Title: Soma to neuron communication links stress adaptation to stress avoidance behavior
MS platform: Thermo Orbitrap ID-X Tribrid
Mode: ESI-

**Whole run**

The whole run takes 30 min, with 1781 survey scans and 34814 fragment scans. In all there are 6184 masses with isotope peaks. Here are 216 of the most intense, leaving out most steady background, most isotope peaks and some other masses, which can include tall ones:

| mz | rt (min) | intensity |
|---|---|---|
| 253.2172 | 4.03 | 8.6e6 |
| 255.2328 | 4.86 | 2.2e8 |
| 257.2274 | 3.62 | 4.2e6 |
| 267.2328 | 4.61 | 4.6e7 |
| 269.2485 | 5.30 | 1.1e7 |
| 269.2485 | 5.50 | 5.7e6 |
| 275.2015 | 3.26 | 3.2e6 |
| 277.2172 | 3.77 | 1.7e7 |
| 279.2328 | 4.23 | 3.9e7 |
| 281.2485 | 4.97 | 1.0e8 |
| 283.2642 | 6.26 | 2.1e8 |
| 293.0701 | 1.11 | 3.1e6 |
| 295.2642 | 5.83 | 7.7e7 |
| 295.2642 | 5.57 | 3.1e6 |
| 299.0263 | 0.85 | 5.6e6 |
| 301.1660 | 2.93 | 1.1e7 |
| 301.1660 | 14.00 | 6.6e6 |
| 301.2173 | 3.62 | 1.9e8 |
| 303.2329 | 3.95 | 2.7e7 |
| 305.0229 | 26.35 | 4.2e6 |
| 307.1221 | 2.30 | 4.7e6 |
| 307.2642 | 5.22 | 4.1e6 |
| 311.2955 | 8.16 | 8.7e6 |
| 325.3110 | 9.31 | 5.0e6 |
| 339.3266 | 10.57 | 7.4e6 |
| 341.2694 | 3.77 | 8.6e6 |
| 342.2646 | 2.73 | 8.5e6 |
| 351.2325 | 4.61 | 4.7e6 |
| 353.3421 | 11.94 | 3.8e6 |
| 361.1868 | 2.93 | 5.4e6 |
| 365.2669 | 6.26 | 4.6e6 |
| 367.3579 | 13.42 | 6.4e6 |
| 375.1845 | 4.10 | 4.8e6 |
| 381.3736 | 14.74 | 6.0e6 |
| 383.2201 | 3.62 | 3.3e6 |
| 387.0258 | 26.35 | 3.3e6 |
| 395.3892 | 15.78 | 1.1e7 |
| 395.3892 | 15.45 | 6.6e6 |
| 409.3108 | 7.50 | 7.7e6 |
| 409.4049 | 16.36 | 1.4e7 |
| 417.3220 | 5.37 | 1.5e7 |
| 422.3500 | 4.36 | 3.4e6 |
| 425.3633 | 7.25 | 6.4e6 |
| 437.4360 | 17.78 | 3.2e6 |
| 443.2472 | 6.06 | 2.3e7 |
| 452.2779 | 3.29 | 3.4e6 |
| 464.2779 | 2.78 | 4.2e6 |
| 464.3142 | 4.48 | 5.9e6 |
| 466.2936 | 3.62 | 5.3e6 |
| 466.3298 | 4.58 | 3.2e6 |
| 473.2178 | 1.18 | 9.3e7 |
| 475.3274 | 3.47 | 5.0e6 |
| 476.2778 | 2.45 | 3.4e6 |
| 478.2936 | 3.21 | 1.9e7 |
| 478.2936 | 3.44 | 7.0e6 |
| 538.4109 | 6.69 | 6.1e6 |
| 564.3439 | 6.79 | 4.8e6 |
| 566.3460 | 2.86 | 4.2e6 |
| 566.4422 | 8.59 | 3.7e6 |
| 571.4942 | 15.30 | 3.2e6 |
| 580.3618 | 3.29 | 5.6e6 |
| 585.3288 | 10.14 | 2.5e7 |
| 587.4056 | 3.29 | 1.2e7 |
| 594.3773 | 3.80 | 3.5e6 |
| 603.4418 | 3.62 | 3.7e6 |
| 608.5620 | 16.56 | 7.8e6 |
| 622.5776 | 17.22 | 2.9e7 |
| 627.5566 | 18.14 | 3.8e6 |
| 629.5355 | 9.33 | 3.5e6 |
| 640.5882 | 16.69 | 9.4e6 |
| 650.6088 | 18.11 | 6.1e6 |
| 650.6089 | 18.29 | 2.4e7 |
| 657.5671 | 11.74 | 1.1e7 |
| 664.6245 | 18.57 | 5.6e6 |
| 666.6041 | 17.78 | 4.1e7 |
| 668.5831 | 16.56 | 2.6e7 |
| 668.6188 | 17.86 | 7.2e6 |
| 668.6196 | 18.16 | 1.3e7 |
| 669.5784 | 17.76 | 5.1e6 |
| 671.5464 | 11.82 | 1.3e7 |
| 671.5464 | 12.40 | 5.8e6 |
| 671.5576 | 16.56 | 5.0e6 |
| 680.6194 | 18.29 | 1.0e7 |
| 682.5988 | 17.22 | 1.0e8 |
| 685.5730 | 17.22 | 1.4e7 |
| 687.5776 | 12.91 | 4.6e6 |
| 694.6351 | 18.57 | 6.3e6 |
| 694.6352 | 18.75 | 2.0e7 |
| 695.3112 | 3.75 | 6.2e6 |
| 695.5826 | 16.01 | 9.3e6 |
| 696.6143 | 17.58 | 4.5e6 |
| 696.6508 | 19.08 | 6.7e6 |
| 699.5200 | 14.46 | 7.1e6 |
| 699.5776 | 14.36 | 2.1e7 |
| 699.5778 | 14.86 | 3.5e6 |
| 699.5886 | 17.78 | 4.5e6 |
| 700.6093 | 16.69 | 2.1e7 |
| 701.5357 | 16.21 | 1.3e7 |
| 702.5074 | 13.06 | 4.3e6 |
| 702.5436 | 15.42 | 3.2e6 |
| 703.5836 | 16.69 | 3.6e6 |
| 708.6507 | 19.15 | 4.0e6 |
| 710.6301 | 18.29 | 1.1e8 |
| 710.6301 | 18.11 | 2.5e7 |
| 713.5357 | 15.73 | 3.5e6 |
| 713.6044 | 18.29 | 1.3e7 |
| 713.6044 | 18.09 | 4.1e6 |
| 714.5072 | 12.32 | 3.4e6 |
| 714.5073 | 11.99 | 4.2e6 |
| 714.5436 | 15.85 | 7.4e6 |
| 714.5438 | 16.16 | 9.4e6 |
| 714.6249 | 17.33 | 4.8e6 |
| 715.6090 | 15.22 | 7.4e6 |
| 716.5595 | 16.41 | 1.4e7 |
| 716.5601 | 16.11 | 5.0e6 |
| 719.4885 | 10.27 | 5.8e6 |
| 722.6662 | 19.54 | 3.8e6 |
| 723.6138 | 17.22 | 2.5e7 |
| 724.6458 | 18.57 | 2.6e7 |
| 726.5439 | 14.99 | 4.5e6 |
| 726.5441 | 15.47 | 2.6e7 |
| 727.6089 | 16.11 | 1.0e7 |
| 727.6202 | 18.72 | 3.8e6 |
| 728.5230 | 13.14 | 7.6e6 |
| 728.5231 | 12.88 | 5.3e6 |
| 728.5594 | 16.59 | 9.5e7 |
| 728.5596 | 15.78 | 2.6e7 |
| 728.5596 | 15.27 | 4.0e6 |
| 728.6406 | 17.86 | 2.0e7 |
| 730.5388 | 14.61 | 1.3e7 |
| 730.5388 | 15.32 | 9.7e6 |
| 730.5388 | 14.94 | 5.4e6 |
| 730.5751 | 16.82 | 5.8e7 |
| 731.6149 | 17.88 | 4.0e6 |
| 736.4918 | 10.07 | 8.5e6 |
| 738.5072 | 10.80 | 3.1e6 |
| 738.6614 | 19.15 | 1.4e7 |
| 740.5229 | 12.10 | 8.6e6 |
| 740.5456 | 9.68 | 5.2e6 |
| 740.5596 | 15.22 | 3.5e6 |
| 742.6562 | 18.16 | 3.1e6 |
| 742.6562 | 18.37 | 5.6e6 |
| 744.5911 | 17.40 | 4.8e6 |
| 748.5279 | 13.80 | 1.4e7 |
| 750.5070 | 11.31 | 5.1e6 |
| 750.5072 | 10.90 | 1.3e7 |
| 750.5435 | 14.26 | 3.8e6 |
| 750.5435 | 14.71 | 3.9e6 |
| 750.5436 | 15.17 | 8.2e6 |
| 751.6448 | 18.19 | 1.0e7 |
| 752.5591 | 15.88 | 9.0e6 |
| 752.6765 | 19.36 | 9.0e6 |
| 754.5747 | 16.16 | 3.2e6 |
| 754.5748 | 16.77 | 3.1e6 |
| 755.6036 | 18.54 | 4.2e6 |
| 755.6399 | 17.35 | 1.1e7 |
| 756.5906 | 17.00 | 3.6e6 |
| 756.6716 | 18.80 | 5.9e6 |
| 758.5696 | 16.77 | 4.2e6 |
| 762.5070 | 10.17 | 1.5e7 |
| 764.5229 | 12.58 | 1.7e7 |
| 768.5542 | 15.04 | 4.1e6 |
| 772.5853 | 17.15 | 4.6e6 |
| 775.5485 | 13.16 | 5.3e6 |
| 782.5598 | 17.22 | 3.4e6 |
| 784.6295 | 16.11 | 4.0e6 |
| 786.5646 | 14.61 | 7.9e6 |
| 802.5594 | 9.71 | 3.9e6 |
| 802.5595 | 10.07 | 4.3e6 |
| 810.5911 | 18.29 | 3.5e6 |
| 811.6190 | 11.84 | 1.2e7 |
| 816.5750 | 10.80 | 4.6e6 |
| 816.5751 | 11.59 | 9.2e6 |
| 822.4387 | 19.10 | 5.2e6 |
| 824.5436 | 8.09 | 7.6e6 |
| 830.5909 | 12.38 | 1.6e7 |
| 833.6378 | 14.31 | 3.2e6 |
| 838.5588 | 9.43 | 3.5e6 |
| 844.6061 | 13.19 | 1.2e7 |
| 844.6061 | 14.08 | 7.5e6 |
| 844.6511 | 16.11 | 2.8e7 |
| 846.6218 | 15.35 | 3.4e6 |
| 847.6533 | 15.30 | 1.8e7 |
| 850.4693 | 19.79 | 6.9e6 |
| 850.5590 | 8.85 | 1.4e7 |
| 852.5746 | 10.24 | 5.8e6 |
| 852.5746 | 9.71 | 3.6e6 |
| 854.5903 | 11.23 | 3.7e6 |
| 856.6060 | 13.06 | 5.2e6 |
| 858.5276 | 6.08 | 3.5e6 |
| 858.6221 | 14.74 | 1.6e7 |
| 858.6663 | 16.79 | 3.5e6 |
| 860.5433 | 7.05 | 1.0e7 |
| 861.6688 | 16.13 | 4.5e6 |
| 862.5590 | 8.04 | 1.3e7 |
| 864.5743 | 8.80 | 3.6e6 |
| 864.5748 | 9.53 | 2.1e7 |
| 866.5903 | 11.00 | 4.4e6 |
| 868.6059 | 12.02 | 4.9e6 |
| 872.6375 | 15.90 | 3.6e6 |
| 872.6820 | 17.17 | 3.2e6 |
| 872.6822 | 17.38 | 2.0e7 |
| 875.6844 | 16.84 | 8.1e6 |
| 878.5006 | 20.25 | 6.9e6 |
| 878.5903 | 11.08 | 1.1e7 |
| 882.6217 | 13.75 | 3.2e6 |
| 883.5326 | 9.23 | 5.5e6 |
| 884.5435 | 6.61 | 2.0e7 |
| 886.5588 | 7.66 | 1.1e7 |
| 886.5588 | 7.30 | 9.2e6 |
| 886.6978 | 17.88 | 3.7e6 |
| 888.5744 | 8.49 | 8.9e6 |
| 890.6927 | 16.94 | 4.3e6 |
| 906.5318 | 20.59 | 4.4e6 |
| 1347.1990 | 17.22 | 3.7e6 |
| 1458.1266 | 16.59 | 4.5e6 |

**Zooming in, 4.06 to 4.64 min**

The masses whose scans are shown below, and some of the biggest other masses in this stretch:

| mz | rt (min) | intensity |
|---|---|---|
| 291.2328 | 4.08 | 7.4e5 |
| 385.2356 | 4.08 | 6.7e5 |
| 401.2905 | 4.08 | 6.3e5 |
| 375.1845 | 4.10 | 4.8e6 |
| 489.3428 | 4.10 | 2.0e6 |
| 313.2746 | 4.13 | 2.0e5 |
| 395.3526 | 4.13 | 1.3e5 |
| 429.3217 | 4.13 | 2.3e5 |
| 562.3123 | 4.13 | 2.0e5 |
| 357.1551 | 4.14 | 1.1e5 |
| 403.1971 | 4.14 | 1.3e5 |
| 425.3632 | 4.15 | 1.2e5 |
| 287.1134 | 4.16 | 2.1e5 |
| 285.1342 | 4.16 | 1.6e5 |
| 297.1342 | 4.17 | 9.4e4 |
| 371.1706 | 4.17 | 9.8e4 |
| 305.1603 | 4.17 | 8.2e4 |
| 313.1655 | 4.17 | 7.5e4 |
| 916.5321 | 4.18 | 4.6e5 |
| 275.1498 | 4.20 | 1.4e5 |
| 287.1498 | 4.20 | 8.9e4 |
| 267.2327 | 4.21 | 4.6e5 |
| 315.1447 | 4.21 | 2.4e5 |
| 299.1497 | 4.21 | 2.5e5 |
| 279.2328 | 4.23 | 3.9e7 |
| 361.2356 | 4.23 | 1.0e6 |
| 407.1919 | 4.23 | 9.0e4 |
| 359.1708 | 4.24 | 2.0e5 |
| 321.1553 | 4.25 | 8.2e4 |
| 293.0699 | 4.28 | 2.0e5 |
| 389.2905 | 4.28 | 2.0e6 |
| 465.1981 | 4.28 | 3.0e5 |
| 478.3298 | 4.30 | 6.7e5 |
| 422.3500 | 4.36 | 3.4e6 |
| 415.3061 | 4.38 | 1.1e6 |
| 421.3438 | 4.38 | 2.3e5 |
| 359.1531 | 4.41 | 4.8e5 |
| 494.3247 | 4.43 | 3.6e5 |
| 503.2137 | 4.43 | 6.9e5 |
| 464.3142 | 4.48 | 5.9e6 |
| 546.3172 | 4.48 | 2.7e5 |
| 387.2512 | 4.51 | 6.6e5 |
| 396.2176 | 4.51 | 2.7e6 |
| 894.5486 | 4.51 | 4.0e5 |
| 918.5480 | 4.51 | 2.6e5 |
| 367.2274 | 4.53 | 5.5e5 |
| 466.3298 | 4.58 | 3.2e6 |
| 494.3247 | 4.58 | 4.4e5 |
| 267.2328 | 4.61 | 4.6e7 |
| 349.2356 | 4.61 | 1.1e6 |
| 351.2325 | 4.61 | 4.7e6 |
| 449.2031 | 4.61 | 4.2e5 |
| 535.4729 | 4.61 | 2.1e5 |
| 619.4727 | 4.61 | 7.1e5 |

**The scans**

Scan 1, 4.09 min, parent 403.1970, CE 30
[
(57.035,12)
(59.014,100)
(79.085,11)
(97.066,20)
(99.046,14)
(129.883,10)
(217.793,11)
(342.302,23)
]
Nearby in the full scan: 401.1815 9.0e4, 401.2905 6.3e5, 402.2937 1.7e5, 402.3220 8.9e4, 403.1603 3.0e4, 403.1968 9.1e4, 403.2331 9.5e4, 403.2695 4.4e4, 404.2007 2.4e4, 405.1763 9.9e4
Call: The ion is C19H31O9-. A better scan would help confirm this. The spectrum may be mixed.

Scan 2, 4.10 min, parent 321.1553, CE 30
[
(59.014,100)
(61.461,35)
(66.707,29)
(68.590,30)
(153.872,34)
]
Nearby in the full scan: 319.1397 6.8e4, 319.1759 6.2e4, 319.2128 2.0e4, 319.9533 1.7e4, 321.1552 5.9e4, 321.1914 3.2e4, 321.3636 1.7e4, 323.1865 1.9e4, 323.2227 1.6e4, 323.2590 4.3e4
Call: Ion formula probably C14H25O8-. A better scan would help confirm this. Much of the strong signal is not assigned to this ion.

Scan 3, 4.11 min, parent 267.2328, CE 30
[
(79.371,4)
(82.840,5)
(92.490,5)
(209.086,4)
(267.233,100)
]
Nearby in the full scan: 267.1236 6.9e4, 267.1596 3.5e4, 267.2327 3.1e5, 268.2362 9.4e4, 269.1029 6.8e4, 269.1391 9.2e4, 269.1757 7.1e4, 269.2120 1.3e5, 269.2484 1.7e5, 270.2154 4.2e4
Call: The ion is C17H31O2-. A better scan would help confirm this.

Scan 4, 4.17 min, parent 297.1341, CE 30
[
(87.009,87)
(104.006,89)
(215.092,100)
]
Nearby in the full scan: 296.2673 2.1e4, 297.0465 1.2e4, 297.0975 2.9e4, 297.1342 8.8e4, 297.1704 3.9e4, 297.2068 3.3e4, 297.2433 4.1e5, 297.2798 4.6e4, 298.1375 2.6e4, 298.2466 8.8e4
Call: Assigned product ions: 215.092 C10H15O5-, 87.009 C3H3O3-. Ion formula probably C15H21O6-. The spectrum may be mixed.

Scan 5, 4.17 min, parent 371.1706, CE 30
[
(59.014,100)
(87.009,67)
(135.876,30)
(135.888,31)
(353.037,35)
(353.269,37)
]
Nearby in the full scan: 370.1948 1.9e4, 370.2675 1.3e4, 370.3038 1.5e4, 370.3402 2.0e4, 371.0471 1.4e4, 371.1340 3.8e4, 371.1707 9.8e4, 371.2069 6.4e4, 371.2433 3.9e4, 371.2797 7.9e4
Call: Ion formula probably C18H27O8-. The spectrum may be mixed.

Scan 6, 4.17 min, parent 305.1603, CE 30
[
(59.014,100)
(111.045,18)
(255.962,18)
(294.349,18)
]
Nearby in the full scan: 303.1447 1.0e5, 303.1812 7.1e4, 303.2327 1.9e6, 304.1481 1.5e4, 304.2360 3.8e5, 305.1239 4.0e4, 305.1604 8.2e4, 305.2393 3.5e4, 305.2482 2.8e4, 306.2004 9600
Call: Ion formula probably C14H25O7-. The spectrum may be mixed.

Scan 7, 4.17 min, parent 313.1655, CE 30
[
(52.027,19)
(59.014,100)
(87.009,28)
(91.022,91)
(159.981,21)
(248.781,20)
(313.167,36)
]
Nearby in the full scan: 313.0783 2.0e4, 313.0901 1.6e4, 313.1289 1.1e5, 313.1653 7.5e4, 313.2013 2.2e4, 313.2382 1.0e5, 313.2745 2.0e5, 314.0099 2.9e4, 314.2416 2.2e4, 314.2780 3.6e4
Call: Ion formula probably C16H25O6-. A better scan would help confirm this. The spectrum may be mixed.

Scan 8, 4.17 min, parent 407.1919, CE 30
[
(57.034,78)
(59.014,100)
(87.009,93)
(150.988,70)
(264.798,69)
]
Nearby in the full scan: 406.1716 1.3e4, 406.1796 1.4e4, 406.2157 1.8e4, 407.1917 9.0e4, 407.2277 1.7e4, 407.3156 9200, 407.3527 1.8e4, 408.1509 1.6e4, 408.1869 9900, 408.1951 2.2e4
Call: The ion is C18H31O10-.

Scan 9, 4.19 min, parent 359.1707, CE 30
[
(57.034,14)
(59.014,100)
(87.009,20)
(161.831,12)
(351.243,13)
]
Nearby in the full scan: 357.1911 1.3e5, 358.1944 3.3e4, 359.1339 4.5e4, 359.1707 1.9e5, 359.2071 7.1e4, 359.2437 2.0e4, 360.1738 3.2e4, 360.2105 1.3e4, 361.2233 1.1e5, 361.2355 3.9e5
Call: Fragment formulas: 87.009 C3H3O3-, 59.014 C2H3O2-, 57.034 C3H5O-. The ion is C17H27O8-.

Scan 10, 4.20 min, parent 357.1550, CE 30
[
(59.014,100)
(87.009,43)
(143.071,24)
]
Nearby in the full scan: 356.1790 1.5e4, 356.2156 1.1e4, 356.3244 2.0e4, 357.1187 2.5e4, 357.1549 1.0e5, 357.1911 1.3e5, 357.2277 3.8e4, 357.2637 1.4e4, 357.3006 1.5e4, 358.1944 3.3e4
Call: Assigned product ions: 143.071 C7H11O3-, 87.009 C3H3O3-, 59.014 C2H3O2-. The ion is C17H25O8-.

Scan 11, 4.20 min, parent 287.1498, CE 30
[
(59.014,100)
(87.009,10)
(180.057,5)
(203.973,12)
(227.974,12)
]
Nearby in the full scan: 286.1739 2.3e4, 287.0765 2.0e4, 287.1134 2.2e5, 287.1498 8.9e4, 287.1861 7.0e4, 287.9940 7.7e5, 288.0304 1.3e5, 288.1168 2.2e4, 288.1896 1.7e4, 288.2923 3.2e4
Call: Fragment formulas: 87.009 C3H3O3-, 59.014 C2H3O2-. Ion formula probably C14H23O6-. The spectrum may be mixed.

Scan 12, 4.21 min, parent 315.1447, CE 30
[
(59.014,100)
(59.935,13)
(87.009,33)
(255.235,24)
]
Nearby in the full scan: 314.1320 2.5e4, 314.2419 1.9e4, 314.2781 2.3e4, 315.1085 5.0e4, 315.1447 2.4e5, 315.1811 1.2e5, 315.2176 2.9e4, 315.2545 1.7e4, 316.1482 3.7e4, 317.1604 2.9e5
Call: Ion formula probably C15H23O7-. A better scan would help confirm this.

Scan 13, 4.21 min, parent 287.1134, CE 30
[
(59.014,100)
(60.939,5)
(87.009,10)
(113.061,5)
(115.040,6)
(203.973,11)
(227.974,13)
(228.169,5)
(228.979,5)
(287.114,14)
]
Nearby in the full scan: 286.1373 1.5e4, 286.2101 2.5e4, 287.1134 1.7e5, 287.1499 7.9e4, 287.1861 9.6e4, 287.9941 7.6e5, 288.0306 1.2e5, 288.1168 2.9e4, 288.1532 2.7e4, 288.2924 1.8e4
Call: Fragments: 115.040 C5H7O3-, 87.009 C3H3O3-, 59.014 C2H3O2-. Ion formula probably C13H19O7-. The spectrum may be mixed.

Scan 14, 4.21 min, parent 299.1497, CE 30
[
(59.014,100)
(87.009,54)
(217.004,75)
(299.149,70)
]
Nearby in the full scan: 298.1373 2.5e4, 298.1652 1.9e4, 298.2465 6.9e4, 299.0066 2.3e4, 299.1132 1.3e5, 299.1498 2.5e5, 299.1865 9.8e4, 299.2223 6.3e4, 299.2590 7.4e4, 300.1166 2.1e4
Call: Ion formula probably C15H23O6-. A better scan would help confirm this. The spectrum may be mixed.

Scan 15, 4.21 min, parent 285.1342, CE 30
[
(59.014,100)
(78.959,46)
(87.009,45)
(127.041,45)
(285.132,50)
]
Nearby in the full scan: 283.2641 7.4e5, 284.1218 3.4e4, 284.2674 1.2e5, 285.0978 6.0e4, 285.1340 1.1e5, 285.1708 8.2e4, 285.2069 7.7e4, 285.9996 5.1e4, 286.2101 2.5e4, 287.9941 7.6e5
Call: Ion formula probably C14H21O6-. The spectrum may be mixed.

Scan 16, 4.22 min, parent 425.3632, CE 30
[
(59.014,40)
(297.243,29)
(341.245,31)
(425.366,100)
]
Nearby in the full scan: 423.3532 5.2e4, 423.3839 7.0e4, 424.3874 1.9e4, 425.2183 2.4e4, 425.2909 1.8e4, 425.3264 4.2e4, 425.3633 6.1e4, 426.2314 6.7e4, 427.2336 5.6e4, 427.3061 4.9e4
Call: Assigned product ions: 297.243 C18H33O3-, 59.014 C2H3O2-. The ion is C26H49O4-.

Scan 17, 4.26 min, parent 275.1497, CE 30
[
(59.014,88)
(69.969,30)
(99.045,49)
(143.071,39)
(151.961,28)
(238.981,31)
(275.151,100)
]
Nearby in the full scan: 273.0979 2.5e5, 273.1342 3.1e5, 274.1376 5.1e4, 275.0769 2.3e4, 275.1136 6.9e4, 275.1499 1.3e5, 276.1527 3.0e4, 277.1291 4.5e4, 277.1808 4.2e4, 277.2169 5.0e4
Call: The ion is C13H23O6-.

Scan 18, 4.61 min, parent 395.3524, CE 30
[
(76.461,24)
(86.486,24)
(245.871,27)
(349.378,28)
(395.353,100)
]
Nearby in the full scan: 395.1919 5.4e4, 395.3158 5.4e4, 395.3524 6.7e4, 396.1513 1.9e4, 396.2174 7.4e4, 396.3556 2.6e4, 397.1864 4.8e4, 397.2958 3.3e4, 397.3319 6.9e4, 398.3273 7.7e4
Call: The ion is C25H47O3-. A better scan would help confirm this. Much of the strong signal is not assigned to this ion. The spectrum may be mixed.

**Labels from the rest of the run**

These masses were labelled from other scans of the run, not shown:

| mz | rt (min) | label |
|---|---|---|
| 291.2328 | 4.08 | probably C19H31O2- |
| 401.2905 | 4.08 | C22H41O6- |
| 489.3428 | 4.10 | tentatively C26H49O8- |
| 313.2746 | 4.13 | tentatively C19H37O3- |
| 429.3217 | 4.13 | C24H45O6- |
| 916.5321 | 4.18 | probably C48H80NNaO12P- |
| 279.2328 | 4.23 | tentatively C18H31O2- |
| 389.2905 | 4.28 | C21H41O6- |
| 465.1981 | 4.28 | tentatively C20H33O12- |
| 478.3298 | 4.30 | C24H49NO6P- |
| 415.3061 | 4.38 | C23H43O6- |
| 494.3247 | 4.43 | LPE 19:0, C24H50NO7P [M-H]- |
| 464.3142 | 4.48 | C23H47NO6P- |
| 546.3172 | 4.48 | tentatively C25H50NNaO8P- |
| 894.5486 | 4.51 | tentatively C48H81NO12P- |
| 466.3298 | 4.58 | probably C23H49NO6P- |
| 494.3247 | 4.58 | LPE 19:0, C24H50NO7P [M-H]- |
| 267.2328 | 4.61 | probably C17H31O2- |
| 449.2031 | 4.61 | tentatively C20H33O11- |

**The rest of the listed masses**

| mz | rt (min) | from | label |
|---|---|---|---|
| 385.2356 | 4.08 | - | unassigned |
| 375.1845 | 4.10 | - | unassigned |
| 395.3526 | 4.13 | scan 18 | probably C25H47O3- (the spectrum may be mixed) |
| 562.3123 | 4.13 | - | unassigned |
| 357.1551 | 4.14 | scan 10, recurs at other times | C17H25O8- (perhaps background, or a peak's tail) |
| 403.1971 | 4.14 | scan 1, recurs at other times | probably C19H31O9- (the spectrum may be mixed) (perhaps background, or a peak's tail) |
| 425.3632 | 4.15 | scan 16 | C26H49O4- |
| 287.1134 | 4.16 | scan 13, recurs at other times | tentatively C13H19O7- (the spectrum may be mixed) (perhaps background, or a peak's tail) |
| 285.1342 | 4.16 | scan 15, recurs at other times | tentatively C14H21O6- (the spectrum may be mixed) (perhaps background, or a peak's tail) |
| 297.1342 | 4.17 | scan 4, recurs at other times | tentatively C15H21O6- (the spectrum may be mixed) (perhaps background, or a peak's tail) |
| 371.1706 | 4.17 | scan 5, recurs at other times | tentatively C18H27O8- (the spectrum may be mixed) (perhaps background, or a peak's tail) |
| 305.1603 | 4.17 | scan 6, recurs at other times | tentatively C14H25O7- (the spectrum may be mixed) (perhaps background, or a peak's tail) |
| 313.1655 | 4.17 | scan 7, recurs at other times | tentatively C16H25O6- (the spectrum may be mixed) (perhaps background, or a peak's tail) |
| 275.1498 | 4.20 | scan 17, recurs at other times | C13H23O6- (perhaps background, or a peak's tail) |
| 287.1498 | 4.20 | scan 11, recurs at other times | tentatively C14H23O6- (the spectrum may be mixed) (perhaps background, or a peak's tail) |
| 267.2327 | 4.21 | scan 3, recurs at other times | probably C17H31O2- (perhaps background, or a peak's tail) |
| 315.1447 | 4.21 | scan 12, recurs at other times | tentatively C15H23O7- (perhaps background, or a peak's tail) |
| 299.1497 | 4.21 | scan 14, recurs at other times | tentatively C15H23O6- (the spectrum may be mixed) (perhaps background, or a peak's tail) |
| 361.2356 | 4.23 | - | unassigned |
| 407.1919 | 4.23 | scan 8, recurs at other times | C18H31O10- (perhaps background, or a peak's tail) |
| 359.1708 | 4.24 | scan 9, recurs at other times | C17H27O8- (perhaps background, or a peak's tail) |
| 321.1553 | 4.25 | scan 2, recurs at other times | tentatively C14H25O8- (the spectrum may be mixed) (perhaps background, or a peak's tail) |
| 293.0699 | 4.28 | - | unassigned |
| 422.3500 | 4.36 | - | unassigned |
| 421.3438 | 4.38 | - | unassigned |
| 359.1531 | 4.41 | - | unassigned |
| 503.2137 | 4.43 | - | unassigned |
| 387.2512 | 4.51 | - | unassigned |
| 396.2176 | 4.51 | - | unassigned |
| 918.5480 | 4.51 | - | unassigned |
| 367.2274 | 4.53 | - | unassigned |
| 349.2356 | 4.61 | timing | probably [M-H+CH3COONa]- of the molecule that gives 267.2328 (C17H32O2) |
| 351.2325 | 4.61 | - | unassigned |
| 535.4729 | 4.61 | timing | probably [2M-H]- of the molecule that gives 267.2328 (C17H32O2) |
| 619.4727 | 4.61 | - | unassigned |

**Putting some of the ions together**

- At 4.61 min, 3 masses probably come from one molecule, C17H32O2: 267.2328 [M-H]-, 349.2356 [M-H+CH3COONa]- and 535.4729 [2M-H]-.